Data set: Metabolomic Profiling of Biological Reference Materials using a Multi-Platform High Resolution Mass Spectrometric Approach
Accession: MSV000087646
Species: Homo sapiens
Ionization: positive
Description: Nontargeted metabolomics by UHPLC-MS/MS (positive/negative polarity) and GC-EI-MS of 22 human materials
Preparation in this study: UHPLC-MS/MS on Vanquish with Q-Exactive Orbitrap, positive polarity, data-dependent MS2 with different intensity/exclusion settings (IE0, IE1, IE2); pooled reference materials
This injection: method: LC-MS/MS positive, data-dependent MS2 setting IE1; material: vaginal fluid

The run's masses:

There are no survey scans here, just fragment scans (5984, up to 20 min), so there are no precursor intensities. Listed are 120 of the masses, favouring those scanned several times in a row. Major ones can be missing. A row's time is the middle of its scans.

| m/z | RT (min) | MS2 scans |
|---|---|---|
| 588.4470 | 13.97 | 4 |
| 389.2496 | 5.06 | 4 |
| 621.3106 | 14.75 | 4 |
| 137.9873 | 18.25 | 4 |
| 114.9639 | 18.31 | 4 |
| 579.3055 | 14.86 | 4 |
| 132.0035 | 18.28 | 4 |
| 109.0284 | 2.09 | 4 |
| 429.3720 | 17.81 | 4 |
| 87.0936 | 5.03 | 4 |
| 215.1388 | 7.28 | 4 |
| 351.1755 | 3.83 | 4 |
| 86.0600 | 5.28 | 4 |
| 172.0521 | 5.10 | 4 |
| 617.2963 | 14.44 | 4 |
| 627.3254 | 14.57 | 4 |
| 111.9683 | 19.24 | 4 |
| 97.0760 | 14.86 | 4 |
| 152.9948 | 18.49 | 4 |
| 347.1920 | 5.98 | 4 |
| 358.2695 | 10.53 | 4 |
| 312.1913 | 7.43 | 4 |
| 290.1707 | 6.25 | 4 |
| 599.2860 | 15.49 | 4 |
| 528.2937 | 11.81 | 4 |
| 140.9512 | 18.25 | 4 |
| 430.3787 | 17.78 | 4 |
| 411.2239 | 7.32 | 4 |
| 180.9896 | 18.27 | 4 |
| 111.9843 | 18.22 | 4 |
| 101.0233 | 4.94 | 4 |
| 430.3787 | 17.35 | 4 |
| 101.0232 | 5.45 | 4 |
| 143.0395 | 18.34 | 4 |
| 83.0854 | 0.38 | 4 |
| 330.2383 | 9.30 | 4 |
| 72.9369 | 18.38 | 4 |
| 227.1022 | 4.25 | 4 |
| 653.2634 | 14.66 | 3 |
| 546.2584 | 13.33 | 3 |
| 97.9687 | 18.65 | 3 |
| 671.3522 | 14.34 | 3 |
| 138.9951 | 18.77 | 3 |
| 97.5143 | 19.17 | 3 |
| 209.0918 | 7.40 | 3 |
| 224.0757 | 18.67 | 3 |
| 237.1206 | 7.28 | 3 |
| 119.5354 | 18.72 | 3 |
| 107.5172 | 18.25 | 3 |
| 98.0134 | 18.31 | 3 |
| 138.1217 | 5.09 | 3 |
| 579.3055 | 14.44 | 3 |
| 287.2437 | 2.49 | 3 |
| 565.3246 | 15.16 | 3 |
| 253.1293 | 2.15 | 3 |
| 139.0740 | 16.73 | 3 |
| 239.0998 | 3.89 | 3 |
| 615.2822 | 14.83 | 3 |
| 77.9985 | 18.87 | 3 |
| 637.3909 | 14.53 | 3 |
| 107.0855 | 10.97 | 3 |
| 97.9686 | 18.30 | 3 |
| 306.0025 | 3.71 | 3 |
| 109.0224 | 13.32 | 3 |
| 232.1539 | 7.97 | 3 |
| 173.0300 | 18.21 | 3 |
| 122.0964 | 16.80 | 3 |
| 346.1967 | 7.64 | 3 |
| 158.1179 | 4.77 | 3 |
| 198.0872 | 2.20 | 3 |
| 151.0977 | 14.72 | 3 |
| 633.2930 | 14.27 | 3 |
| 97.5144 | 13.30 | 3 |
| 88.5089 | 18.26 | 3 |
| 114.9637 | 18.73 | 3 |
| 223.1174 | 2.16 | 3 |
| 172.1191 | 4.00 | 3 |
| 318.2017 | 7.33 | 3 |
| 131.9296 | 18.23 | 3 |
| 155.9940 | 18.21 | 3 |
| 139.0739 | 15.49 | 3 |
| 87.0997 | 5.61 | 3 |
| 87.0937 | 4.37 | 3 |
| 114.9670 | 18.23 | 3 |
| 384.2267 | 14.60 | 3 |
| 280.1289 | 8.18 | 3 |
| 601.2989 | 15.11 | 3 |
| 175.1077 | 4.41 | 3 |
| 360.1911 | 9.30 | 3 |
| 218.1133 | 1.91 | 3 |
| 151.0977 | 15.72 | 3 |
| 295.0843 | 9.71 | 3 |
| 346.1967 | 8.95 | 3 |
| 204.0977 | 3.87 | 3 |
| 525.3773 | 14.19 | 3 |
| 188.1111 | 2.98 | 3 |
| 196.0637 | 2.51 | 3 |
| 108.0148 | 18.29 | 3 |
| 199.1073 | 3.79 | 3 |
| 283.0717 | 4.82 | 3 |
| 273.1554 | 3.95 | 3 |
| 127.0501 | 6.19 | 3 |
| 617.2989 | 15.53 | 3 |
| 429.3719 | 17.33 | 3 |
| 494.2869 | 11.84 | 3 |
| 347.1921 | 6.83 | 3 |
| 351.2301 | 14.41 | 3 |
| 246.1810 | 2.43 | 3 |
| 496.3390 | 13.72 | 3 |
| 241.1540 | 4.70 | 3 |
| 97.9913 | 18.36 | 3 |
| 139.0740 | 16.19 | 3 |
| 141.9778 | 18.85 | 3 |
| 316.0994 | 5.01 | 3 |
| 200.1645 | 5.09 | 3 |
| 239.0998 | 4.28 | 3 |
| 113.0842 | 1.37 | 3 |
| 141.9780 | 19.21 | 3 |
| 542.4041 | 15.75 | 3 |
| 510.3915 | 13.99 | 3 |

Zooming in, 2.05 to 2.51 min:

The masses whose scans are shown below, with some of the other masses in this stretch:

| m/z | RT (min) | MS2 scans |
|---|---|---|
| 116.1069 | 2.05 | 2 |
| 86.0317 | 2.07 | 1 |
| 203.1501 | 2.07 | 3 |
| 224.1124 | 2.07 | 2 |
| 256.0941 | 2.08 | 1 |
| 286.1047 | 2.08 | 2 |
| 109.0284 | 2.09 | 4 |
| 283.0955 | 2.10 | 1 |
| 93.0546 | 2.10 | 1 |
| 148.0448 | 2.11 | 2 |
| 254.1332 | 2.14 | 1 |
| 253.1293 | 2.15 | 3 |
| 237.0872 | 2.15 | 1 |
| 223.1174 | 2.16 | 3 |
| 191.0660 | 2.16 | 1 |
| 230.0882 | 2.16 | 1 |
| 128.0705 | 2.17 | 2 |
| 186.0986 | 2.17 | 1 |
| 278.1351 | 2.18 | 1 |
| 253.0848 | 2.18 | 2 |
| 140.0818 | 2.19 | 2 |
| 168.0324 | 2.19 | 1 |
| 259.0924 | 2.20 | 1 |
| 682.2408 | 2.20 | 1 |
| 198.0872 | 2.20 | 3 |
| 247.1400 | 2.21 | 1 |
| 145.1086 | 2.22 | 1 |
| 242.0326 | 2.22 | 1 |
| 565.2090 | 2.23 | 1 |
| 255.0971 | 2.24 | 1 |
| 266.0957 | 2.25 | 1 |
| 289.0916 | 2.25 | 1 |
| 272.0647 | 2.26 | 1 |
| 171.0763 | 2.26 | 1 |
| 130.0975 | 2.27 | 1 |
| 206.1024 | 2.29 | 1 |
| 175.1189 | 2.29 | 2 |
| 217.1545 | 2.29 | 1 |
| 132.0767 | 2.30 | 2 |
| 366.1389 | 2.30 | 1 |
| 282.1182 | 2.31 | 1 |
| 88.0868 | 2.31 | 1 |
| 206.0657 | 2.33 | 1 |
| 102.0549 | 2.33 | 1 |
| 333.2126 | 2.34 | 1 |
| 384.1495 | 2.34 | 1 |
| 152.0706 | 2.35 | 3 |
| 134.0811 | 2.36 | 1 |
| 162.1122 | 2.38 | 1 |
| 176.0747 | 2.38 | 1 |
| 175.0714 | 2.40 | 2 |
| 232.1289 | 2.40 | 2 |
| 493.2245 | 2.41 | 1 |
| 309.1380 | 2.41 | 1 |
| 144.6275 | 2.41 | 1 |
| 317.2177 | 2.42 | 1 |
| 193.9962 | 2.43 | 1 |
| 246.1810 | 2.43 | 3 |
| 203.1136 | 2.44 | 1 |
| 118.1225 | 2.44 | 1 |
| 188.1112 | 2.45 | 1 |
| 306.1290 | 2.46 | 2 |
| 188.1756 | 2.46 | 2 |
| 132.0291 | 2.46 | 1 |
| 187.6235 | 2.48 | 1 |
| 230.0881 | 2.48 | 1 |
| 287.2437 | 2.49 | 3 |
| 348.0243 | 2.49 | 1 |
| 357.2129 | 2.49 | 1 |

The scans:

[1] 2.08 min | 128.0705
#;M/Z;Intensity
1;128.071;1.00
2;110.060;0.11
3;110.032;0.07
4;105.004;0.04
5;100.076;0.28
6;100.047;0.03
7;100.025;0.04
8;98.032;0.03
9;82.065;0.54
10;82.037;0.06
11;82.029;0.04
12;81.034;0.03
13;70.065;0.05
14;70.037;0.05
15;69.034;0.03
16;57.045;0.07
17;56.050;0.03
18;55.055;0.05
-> The ion is C6H10NO2+. Confidence 1.00. Class: Carboxylic acids and derivatives.
Peak assignments:
- 55.055 = C4H7+ (loss of C2H3NO2)
- 56.050 = C3H6N+ (loss of C3H4O2)
- 69.034 = C4H5O+ (loss of C2H5NO)
- 70.065 = C4H8N+ (loss of C2H2O2)
- 81.034 = C5H5O+ (loss of CH5NO)
- 82.029 = C4H4NO+ (loss of C2H6O)
- 82.065 = C5H8N+ (loss of CH2O2)
- 100.076 = C5H10NO+ (loss of CO)
- 110.060 = C6H8NO+ (loss of H2O)
- 128.071 = C6H10NO2+ (precursor)

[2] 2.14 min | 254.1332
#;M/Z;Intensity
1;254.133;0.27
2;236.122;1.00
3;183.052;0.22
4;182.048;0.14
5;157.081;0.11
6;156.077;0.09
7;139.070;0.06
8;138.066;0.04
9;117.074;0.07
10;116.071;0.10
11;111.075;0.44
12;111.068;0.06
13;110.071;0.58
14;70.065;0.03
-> Ion formula probably C11H17N4O3+. The selected precursor is its M+1 isotope peak.

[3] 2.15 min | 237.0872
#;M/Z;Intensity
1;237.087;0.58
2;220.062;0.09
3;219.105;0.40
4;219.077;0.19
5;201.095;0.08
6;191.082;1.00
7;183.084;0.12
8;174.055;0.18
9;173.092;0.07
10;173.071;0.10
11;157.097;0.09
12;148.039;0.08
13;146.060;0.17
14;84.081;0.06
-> Ion formula probably C11H13N2O4+. Confidence 0.85.
Peak assignments:
- 84.081 = C5H10N+
- 146.060 = C9H8NO+ (loss of C2H5NO3)
- 148.039 = C8H6NO2+ (loss of C3H7NO2)
- 173.071 = C10H9N2O+ (loss of CH2O2 + H2O)
- 174.055 = C10H8NO2+ (loss of CH5NO2)
- 191.082 = C10H11N2O2+ (loss of CH2O2)
- 219.077 = C11H11N2O3+ (loss of H2O)
- 237.087 = C11H13N2O4+ (precursor)
Structure candidates for C11H12N2O4 [M+H]+, most likely first:
- O=C(O)C1CC2(O)c3cccc(O)c3NC2N1 0.34
- none of these 0.66

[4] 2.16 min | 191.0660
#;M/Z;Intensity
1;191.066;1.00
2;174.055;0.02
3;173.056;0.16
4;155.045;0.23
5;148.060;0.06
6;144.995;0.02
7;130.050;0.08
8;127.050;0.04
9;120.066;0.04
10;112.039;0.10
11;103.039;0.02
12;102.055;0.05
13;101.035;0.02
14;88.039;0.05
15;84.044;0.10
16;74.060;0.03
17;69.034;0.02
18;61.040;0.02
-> C6H11N2O5+; most likely C6H10N2O5 as [M+H]+. No structure assigned. Confidence 0.91.
Peak assignments:
- 69.034 = C4H5O+
- 74.060 = C3H8NO+
- 84.044 = C4H6NO+
- 88.039 = C3H6NO2+
- 101.035 = C3H5N2O2+ (loss of C3H6O3)
- 102.055 = C4H8NO2+ (loss of C2H3NO3)
- 103.039 = C4H7O3+ (loss of C2H4N2O2)
- 112.039 = C5H6NO2+ (loss of CH5NO3)
- 120.066 = C4H10NO3+ (loss of C2HNO2)
- 127.050 = C5H7N2O2+ (loss of CH2O2 + H2O)
- 130.050 = C5H8NO3+ (loss of CH3NO2)
- 148.060 = C5H10NO4+ (loss of HNCO)
- 155.045 = C6H7N2O3+ (loss of 2 H2O)
- 173.056 = C6H9N2O4+ (loss of H2O)
- 191.066 = C6H11N2O5+ (precursor)

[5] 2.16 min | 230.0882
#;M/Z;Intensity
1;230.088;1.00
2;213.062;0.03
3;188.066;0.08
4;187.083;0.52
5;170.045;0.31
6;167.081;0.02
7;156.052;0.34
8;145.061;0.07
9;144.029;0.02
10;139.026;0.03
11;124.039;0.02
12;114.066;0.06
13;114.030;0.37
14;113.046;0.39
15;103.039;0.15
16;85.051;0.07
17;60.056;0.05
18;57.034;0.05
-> C7H12N5O4+; most likely C7H11N5O4 as [M+H]+. No structure assigned. Confidence 0.75.
Peak assignments:
- 57.034 = C3H5O+
- 103.039 = C4H7O3+
- 114.030 = C3H4N3O2+
- 114.066 = C4H8N3O+
- 139.026 = C4H3N4O2+ (loss of C3H9NO2)
- 144.029 = C5H6NO4+ (loss of C2H6N4)
- 145.061 = C5H9N2O3+ (loss of C2H3N3O)
- 187.083 = C6H11N4O3+ (loss of HNCO)
- 188.066 = C6H10N3O4+ (loss of CH2N2)
- 213.062 = C7H9N4O4+ (loss of NH3)
- 230.088 = C7H12N5O4+ (precursor)

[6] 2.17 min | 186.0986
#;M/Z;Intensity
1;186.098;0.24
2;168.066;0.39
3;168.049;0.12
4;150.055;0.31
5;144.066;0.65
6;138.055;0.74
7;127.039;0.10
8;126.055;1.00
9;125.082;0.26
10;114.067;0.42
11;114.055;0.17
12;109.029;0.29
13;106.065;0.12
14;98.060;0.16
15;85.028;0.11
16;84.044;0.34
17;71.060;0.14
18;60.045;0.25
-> By mass alone: 144.066 C6H10NO3+, 127.039 C6H7O3+, 126.055 C6H8NO2+, 125.082 C5H9N4+, 114.055 C5H8NO2+, 106.065 C7H8N+, 71.060 C3H7N2+.

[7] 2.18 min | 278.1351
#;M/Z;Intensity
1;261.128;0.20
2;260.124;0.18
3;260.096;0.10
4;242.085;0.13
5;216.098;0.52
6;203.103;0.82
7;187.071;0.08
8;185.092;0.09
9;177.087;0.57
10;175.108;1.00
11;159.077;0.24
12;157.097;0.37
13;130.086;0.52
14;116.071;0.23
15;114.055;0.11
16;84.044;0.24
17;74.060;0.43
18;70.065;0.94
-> Ion formula probably C10H20N3O6+. Confidence 0.74.
Peak assignments:
- 70.065 = C4H8N+
- 74.060 = C3H8NO+
- 84.044 = C4H6NO+
- 114.055 = C5H8NO2+
- 116.071 = C5H10NO2+
- 130.086 = C6H12NO2+
- 157.097 = C7H13N2O2+
- 159.077 = C6H11N2O3+
- 175.108 = C7H15N2O3+
- 177.087 = C6H13N2O4+
- 185.092 = C8H13N2O3+ (loss of C2H7NO3)
- 187.071 = C7H11N2O4+ (loss of C3H9NO2)
- 203.103 = C8H15N2O4+ (loss of C2H5NO2)
- 216.098 = C8H14N3O4+ (loss of C2H6O2)
- 260.124 = C10H18N3O5+ (loss of H2O)
Structure candidates for C10H19N3O6 [M+H]+, most likely first:
- Thr-Thr-Gly, CC(O)C(N)C(=O)NC(C(=O)NCC(=O)O)C(C)O 0.31
- Gly-Thr-Thr, CC(O)C(NC(=O)C(NC(=O)CN)C(C)O)C(=O)O 0.05
- none of these 0.64

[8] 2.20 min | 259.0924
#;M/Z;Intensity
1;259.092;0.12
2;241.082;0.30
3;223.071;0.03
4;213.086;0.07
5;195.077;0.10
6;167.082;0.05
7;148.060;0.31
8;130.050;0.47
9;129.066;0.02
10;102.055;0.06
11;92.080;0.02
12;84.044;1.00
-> Tentatively Glu-glu, NC(CCC(=O)O)C(=O)NC(CCC(=O)O)C(=O)O or a related isomer (C10H16N2O7, [M+H-H2O]+). Confidence 0.54. Class: Carboxylic acids and derivatives.
Peak assignments:
- 84.044 = C4H6NO+
- 102.055 = C4H8NO2+
- 130.050 = C5H8NO3+
- 148.060 = C5H10NO4+
- 167.082 = C8H11N2O2+ (loss of C2H4O4)
- 195.077 = C9H11N2O3+ (loss of CH2O2 + H2O)
- 213.086 = C9H13N2O4+ (loss of CH2O2)
- 241.082 = C10H13N2O5+ (loss of H2O)
- 259.092 = C10H15N2O6+ (precursor)

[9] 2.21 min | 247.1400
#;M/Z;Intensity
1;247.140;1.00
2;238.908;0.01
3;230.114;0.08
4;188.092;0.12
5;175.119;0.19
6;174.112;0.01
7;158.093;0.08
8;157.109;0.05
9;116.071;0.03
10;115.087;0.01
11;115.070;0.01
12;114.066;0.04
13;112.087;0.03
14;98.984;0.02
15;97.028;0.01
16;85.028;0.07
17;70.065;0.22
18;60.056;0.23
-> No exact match. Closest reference: Arginine ethyl ester, CCOC(=O)C(N)CCCNC(=N)N ([M+H]+ 203.1503), shifted by +43.9898 (+CO2). Formula C9H18N4O4, [M+H]+. The formula is firmer than the structure.
Peak assignments:
- 70.065 = C4H8N+
- 112.087 = C5H10N3+
- 157.109 = C6H13N4O+ (loss of C3H6O3)
- 158.093 = C6H12N3O2+ (loss of C3H7NO2)
- 188.092 = C8H14NO4+ (loss of CH5N3)
- 230.114 = C9H16N3O4+ (loss of NH3)
- 247.140 = C9H19N4O4+ (precursor)

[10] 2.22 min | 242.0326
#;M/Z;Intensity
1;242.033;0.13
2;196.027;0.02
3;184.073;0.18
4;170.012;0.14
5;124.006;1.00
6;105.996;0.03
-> Ion formula probably C6H12NO7S+. Confidence 0.87. Class: Carboxylic acids and derivatives.
Peak assignments:
- 124.006 = C2H6NO3S+
- 170.012 = C3H8NO5S+ (loss of C3H4O2)
- 242.033 = C6H12NO7S+ (precursor)

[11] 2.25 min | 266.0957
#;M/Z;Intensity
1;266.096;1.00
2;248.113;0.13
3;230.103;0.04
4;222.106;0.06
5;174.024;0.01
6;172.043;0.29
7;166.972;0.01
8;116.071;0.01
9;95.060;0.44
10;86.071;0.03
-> Ion formula probably C12H16N3O2S+. Confidence 0.51.
Peak assignments:
- 86.071 = C3H8N3+
- 95.060 = C5H7N2+
- 172.043 = C7H10NO2S+ (loss of C5H6N2)
- 222.106 = C11H16N3S+ (loss of CO2)
- 266.096 = C12H16N3O2S+ (precursor)

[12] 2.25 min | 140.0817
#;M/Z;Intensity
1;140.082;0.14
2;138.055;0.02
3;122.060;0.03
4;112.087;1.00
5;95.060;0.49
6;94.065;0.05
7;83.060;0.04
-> C6H10N3O+; most likely C6H9N3O as [M+H]+. No structure assigned. Confidence 0.99.
Peak assignments:
- 95.060 = C5H7N2+ (loss of CH3NO)
- 112.087 = C5H10N3+ (loss of CO)
- 140.082 = C6H10N3O+ (precursor)
Structure candidates for C6H9N3O [M+H]+, most likely first:
- N-[2-(1H-imidazol-5-yl)ethyl]formamide, O=CNCCc1cnc[nH]1 0.46
- none of these 0.54

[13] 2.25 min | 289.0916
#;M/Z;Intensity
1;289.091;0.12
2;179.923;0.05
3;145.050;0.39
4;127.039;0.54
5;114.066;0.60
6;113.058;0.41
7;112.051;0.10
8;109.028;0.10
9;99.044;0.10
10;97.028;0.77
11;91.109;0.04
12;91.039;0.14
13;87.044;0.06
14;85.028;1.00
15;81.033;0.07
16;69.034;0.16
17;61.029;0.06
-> The ion is C12H17O8+. Confidence 1.00.
Peak assignments:
- 61.029 = C2H5O2+
- 69.034 = C4H5O+
- 81.033 = C5H5O+
- 85.028 = C4H5O2+
- 87.044 = C4H7O2+
- 91.039 = C3H7O3+
- 97.028 = C5H5O2+
- 99.044 = C5H7O2+
- 109.028 = C6H5O2+
- 127.039 = C6H7O3+
- 145.050 = C6H9O4+
- 289.091 = C12H17O8+ (precursor)

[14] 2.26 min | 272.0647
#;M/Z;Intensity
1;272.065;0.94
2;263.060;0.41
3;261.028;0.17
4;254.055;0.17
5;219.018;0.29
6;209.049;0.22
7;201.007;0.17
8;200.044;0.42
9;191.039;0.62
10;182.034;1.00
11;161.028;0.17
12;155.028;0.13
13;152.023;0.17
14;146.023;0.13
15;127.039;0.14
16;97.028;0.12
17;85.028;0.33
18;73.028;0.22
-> Neutral losses: H2O to 254.055. By mass alone: 127.039 C6H7O3+, 97.028 C5H5O2+, 85.028 C4H5O2+, 73.028 C3H5O2+.

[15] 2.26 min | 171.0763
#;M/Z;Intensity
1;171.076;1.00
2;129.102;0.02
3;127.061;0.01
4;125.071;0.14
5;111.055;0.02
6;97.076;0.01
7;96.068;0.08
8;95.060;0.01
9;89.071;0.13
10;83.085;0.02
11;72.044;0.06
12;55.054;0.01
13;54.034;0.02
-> C7H11N2O3+; most likely C7H10N2O3 as [M+H]+. No structure assigned. Confidence 0.95.
Peak assignments:
- 54.034 = C3H4N+
- 72.044 = C3H6NO+ (loss of C4H5NO2)
- 83.085 = C6H11+ (loss of CN2O3)
- 89.071 = C3H9N2O+ (loss of C4H2O2)
- 95.060 = C5H7N2+ (loss of C2H4O3)
- 97.076 = C5H9N2+ (loss of C2H2O3)
- 111.055 = C5H7N2O+ (loss of C2H4O2)
- 125.071 = C6H9N2O+ (loss of CH2O2)
- 171.076 = C7H11N2O3+ (precursor)
Structure candidates for C7H10N2O3 [M+H]+, most likely first:
- 1-methyl-5-imidazolelactic acid, Cn1cncc1CC(O)C(=O)O 0.51
- none of these 0.49

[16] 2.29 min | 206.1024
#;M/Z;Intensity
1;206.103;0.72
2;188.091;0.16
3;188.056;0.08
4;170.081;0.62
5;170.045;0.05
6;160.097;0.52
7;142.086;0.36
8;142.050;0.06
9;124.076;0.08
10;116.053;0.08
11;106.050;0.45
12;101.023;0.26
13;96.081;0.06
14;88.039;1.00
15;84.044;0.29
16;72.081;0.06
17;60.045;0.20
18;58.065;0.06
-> C8H16NO5+; most likely C8H15NO5 as [M+H]+. No structure assigned. Confidence 0.98. Class: Carboxylic acids and derivatives.
Peak assignments:
- 58.065 = C3H8N+
- 60.045 = C2H6NO+
- 72.081 = C4H10N+
- 84.044 = C4H6NO+
- 88.039 = C3H6NO2+
- 96.081 = C6H10N+
- 101.023 = C4H5O3+
- 106.050 = C3H8NO3+
- 124.076 = C7H10NO+
- 142.050 = C6H8NO3+
- 142.086 = C7H12NO2+ (loss of CH2O2 + H2O)
- 160.097 = C7H14NO3+ (loss of CH2O2)
- 170.081 = C8H12NO3+ (loss of 2 H2O)
- 188.091 = C8H14NO4+ (loss of H2O)
- 206.103 = C8H16NO5+ (precursor)
Structure candidates for C8H15NO5 [M+H]+, most likely first:
- CCC(NC(C(=O)O)C(C)O)C(=O)O 0.16
- none of these 0.84

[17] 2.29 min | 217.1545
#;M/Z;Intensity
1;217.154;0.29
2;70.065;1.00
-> C10H21N2O3+; most likely C10H20N2O3 as [M+H]+. No structure assigned. Confidence 0.88.
Peak assignments:
- 70.065 = C4H8N+
- 217.154 = C10H21N2O3+ (precursor)

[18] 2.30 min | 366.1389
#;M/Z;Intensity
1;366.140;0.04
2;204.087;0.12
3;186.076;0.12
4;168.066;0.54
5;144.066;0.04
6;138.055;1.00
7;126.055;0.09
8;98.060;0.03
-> Gal.beta.1-4GlcNAc, C14H25NO11, [M+H-H2O]+, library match (level 2). SMILES CC(=O)NC1C(O)OC(CO)C(OC2OC(CO)C(O)C(O)C2O)C1O Alternative with the same formula: Glycan Lacto-N-biose (CC(=O)NC1C(O)OC(CO)C(O)C1OC1OC(CO)C(O)C(O)C1O).
Peak assignments:
- 126.055 = C6H8NO2+
- 138.055 = C7H8NO2+
- 144.066 = C6H10NO3+
- 168.066 = C8H10NO3+
- 186.076 = C8H12NO4+
- 204.087 = C8H14NO5+
- 366.140 = C14H24NO10+ (precursor)

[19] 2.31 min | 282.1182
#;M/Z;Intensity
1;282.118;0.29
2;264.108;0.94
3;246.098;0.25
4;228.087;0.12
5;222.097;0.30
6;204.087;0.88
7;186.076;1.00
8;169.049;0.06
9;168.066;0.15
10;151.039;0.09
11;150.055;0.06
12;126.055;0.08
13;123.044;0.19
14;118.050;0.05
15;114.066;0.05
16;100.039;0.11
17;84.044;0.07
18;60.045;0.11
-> C10H20NO8+; most likely C10H19NO8 as [M+H]+. No structure assigned. Confidence 1.00.
Peak assignments:
- 60.045 = C2H6NO+
- 84.044 = C4H6NO+
- 100.039 = C4H6NO2+
- 118.050 = C4H8NO3+
- 123.044 = C7H7O2+
- 126.055 = C6H8NO2+
- 150.055 = C8H8NO2+
- 151.039 = C8H7O3+
- 168.066 = C8H10NO3+
- 169.049 = C8H9O4+
- 186.076 = C8H12NO4+
- 204.087 = C8H14NO5+ (loss of C2H6O3)
- 222.097 = C8H16NO6+ (loss of C2H4O2)
- 228.087 = C10H14NO5+ (loss of 3 H2O)
- 246.098 = C10H16NO6+ (loss of 2 H2O)
- 264.108 = C10H18NO7+ (loss of H2O)
- 282.118 = C10H20NO8+ (precursor)
Structure candidates for C10H19NO8 [M+H]+, most likely first:
- 4-acetamido-3,5,6,7,8-pentahydroxyoctanoic acid, CC(=O)NC(C(O)CC(=O)O)C(O)C(O)C(O)CO 0.18
- none of these 0.82

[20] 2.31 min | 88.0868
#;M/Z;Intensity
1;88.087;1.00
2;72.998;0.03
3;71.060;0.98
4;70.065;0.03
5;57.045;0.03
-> C3H10N3+; most likely C3H9N3 as [M+H]+. No structure assigned. Confidence 0.98.
Peak assignments:
- 71.060 = C3H7N2+ (loss of NH3)
- 88.087 = C3H10N3+ (precursor)

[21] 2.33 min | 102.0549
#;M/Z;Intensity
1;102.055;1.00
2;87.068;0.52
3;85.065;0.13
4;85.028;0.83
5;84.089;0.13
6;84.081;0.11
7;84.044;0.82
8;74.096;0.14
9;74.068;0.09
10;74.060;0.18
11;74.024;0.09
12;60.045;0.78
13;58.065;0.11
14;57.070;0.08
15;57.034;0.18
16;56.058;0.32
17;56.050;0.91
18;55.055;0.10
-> The ion is C4H8NO2+. Confidence 0.99.
Peak assignments:
- 56.050 = C3H6N+ (loss of CH2O2)
- 57.034 = C3H5O+ (loss of CH3NO)
- 58.065 = C3H8N+ (loss of CO2)
- 60.045 = C2H6NO+ (loss of C2H2O)
- 74.024 = C2H4NO2+ (loss of C2H4)
- 74.060 = C3H8NO+ (loss of CO)
- 84.044 = C4H6NO+ (loss of H2O)
- 85.028 = C4H5O2+ (loss of NH3)
- 102.055 = C4H8NO2+ (precursor)

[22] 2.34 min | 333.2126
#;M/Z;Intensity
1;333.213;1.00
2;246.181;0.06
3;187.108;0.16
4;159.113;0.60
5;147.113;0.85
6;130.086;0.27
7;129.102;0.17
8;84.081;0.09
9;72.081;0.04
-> C14H29N4O5+; most likely C14H28N4O5 as [M+H]+. No structure assigned. Confidence 1.00. Class: Polypeptides.
Peak assignments:
- 72.081 = C4H10N+
- 84.081 = C5H10N+
- 129.102 = C6H13N2O+
- 130.086 = C6H12NO2+
- 147.113 = C6H15N2O2+
- 159.113 = C7H15N2O2+
- 187.108 = C8H15N2O3+
- 246.181 = C11H24N3O3+ (loss of C3H5NO2)
- 333.213 = C14H29N4O5+ (precursor)
Structure candidates for C14H28N4O5 [M+H]+, most likely first:
- serylvalyllysine, CC(C)C(NC(=O)C(N)CO)C(=O)NC(CCCCN)C(=O)O 0.45
- none of these 0.55

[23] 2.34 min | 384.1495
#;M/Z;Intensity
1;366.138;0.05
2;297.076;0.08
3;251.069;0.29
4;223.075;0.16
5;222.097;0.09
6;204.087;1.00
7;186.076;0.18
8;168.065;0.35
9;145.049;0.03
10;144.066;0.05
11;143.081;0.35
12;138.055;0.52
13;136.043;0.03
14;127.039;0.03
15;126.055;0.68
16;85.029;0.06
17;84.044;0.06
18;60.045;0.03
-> Appears at about the same time as scan 18, and together they fit one molecule, C14H25NO11, as [M+H-H2O]+ there and [M+H]+ here. Gal.beta.1-4GlcNAc, CC(=O)NC1C(O)OC(CO)C(OC2OC(CO)C(O)C(O)C2O)C1O or a close isomer (C14H25NO11, [M+H]+). Confidence 0.97. Class: Organooxygen compounds.
Peak assignments:
- 84.044 = C4H6NO+
- 85.029 = C4H5O2+
- 126.055 = C6H8NO2+
- 138.055 = C7H8NO2+
- 144.066 = C6H10NO3+
- 168.065 = C8H10NO3+
- 186.076 = C8H12NO4+
- 204.087 = C8H14NO5+
- 222.097 = C8H16NO6+
Structure candidates for C14H25NO11 [M+H]+, most likely first:
- Gal.beta.1-4GlcNAc, CC(=O)NC1C(O)OC(CO)C(OC2OC(CO)C(O)C(O)C2O)C1O 0.27
- Glycan Lacto-N-biose, CC(=O)NC1C(O)OC(CO)C(O)C1OC1OC(CO)C(O)C(O)C1O 0.14
- beta-Galp-(1->6)-GlcNAcp, CC(=O)NC1C(O)OC(COC2OC(CO)C(O)C(O)C2O)C(O)C1O 0.07
- beta-GalpNAc-(1->2)-Galp, CC(=O)NC1C(OC2C(O)OC(CO)C(O)C2O)OC(CO)C(O)C1O 0.03
- none of these 0.49

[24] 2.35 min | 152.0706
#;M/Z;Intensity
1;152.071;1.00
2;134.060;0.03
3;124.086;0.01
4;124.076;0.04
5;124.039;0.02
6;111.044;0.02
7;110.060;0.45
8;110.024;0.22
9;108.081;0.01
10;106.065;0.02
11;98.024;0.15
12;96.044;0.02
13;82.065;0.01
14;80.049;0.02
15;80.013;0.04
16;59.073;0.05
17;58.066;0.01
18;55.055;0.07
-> The ion is C8H10NO2+. Confidence 1.00.
Peak assignments:
- 55.055 = C4H7+ (loss of C4H3NO2)
- 80.013 = C4H2NO+ (loss of C4H8O)
- 98.024 = C4H4NO2+ (loss of C4H6)
- 106.065 = C7H8N+ (loss of CH2O2)
- 110.024 = C5H4NO2+ (loss of C3H6)
- 110.060 = C6H8NO+ (loss of C2H2O)
- 124.039 = C6H6NO2+ (loss of C2H4)
- 124.076 = C7H10NO+ (loss of CO)
- 134.060 = C8H8NO+ (loss of H2O)
- 152.071 = C8H10NO2+ (precursor)

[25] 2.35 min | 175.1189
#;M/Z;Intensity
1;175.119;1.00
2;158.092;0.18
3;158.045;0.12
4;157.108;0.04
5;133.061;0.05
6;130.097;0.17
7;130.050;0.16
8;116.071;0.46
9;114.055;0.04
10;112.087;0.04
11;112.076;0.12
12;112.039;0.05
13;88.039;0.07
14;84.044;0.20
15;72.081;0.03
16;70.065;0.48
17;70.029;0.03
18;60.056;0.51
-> The ion is C6H15N4O2+. Confidence 1.00. Class: Carboxylic acids and derivatives. May be an in-source fragment.
Peak assignments:
- 70.029 = C3H4NO+
- 70.065 = C4H8N+
- 72.081 = C4H10N+
- 84.044 = C4H6NO+ (loss of C2H9N3O)
- 88.039 = C3H6NO2+ (loss of C3H9N3)
- 112.087 = C5H10N3+ (loss of CH5NO2)
- 114.055 = C5H8NO2+ (loss of CH7N3)
- 116.071 = C5H10NO2+ (loss of CH5N3)
- 130.097 = C5H12N3O+ (loss of CH3NO)
- 157.108 = C6H13N4O+ (loss of H2O)
- 158.092 = C6H12N3O2+ (loss of NH3)
- 175.119 = C6H15N4O2+ (precursor)

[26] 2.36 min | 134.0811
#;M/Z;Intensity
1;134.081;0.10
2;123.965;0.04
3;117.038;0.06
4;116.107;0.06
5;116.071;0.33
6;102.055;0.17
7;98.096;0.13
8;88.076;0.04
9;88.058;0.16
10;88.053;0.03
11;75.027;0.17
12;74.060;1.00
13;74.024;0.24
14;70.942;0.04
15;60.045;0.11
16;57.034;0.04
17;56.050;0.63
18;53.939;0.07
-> C5H12NO3+; most likely C5H11NO3 as [M+H]+. No structure assigned. Confidence 0.90. Class: Carboxylic acids and derivatives.
Peak assignments:
- 56.050 = C3H6N+ (loss of C2H6O3)
- 60.045 = C2H6NO+ (loss of C3H6O2)
- 74.024 = C2H4NO2+ (loss of C3H8O)
- 74.060 = C3H8NO+ (loss of C2H4O2)
- 102.055 = C4H8NO2+ (loss of CH4O)
- 116.071 = C5H10NO2+ (loss of H2O)
- 134.081 = C5H12NO3+ (precursor)
Structure candidates for C5H11NO3 [M+H]+, most likely first:
- methyl (2S)-2-amino-4-hydroxybutanoate, COC(=O)C(N)CCO (in silico) 0.13
- methyl (2S,3S)-2-amino-3-hydroxybutanoate, COC(=O)C(N)C(C)O 0.05
- none of these 0.82

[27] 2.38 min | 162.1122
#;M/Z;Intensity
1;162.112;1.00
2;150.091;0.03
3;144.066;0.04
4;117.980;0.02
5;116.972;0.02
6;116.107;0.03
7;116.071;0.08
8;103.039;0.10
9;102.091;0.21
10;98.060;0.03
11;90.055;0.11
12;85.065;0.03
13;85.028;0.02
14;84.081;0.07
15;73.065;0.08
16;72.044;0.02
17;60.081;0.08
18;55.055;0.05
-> The ion is C7H16NO3+. Confidence 0.99.
Peak assignments:
- 55.055 = C4H7+
- 60.081 = C3H10N+
- 72.044 = C3H6NO+ (loss of C4H10O2)
- 73.065 = C4H9O+ (loss of C3H7NO2)
- 84.081 = C5H10N+ (loss of C2H6O3)
- 85.028 = C4H5O2+
- 85.065 = C5H9O+ (loss of C2H7NO2)
- 90.055 = C3H8NO2+ (loss of C4H8O)
- 98.060 = C5H8NO+
- 102.091 = C5H12NO+ (loss of C2H4O2)
- 103.039 = C4H7O3+ (loss of C3H9N)
- 116.071 = C5H10NO2+ (loss of C2H6O)
- 116.107 = C6H14NO+ (loss of CH2O2)
- 162.112 = C7H16NO3+ (precursor)

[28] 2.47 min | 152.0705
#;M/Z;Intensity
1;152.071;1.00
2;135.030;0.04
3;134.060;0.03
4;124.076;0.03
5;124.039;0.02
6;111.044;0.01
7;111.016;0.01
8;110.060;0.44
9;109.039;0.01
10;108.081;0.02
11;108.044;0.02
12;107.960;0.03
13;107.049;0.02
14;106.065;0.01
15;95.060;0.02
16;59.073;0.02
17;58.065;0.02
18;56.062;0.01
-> The ion is C8H10NO2+. Confidence 1.00.
Peak assignments:
- 108.044 = C6H6NO+ (loss of C2H4O)
- 108.081 = C7H10N+ (loss of CO2)
- 110.060 = C6H8NO+ (loss of C2H2O)
- 124.039 = C6H6NO2+ (loss of C2H4)
- 124.076 = C7H10NO+ (loss of CO)
- 134.060 = C8H8NO+ (loss of H2O)
- 152.071 = C8H10NO2+ (precursor)

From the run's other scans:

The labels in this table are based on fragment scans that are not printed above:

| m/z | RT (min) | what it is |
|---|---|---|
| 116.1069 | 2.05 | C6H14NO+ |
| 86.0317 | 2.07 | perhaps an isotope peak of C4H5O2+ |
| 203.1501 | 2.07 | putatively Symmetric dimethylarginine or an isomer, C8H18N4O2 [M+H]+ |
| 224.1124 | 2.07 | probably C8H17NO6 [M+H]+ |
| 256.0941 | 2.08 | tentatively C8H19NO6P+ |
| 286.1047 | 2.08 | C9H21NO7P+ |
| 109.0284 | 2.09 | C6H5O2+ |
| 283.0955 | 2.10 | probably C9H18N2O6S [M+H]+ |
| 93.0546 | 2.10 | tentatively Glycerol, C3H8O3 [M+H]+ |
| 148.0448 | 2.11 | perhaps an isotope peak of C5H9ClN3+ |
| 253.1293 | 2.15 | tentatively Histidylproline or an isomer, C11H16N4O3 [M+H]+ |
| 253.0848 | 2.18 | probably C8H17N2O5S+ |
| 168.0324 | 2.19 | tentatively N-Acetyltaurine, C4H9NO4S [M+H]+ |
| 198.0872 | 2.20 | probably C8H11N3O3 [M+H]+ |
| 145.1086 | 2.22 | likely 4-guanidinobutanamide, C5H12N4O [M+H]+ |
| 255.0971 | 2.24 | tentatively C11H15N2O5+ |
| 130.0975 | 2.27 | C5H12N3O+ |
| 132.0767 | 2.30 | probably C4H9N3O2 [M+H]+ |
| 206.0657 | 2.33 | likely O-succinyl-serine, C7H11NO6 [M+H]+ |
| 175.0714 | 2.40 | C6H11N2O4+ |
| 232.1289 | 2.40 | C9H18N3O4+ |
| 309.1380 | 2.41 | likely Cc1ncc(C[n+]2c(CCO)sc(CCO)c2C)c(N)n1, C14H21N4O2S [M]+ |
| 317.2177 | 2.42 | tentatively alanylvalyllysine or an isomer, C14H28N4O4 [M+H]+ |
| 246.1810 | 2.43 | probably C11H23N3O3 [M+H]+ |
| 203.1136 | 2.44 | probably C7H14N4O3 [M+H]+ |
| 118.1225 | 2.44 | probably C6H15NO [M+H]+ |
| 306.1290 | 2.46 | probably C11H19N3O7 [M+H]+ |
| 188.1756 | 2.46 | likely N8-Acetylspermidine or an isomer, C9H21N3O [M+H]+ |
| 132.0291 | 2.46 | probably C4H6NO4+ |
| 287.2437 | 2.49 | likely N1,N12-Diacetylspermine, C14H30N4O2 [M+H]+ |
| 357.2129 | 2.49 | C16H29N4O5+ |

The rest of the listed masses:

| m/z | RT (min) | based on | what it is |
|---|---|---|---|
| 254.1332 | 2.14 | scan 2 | perhaps an isotope peak of C11H17N4O3+ |
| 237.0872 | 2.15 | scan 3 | tentatively C11H13N2O4+ |
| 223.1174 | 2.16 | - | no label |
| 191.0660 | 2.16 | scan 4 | probably C6H10N2O5 [M+H]+ |
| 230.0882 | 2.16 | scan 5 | probably C7H11N5O4 [M+H]+ |
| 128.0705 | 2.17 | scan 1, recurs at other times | C6H10NO2+ (perhaps background, or a peak's tail) |
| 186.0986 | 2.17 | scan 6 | no label |
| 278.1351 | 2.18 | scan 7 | tentatively C10H20N3O6+ |
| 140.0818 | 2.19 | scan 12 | probably C6H9N3O [M+H]+ |
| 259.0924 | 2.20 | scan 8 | tentatively Glu-glu or an isomer, C10H16N2O7 [M+H-H2O]+ |
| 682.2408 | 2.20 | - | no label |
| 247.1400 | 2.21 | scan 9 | probably C9H18N4O4 [M+H]+ |
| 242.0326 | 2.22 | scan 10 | tentatively C6H12NO7S+ |
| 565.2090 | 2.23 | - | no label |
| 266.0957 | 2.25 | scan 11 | tentatively C12H16N3O2S+ |
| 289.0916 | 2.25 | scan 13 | C12H17O8+ |
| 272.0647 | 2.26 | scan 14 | no label |
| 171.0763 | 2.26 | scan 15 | probably C7H10N2O3 [M+H]+ |
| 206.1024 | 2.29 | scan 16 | probably C8H15NO5 [M+H]+ |
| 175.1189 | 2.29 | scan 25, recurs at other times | C6H15N4O2+ (perhaps background, or a peak's tail) |
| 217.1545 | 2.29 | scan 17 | probably C10H20N2O3 [M+H]+ |
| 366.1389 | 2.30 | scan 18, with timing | probably [M+H-H2O]+ of the molecule that gives 384.1495 (Gal.beta.1-4GlcNAc or an isomer) |
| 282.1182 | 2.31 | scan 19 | probably C10H19NO8 [M+H]+ |
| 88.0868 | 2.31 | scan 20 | probably C3H9N3 [M+H]+ |
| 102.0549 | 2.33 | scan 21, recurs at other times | C4H8NO2+ (perhaps background, or a peak's tail) |
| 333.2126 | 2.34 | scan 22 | probably C14H28N4O5 [M+H]+ |
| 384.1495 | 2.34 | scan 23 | Gal.beta.1-4GlcNAc or an isomer, C14H25NO11 [M+H]+ |
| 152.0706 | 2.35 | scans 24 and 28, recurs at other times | C8H10NO2+ (perhaps background, or a peak's tail) |
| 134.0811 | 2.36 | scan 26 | probably C5H11NO3 [M+H]+ |
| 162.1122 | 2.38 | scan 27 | C7H16NO3+ |
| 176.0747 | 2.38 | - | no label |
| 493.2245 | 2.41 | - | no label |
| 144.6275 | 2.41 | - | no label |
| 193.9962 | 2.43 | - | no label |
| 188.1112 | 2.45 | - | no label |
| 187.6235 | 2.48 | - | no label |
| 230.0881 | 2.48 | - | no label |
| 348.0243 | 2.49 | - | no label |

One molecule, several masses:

- At 2.34 min, 2 masses probably come from one molecule, Gal.beta.1-4GlcNAc or an isomer (C14H25NO11): 384.1495 [M+H]+ and 366.1389 [M+H-H2O]+.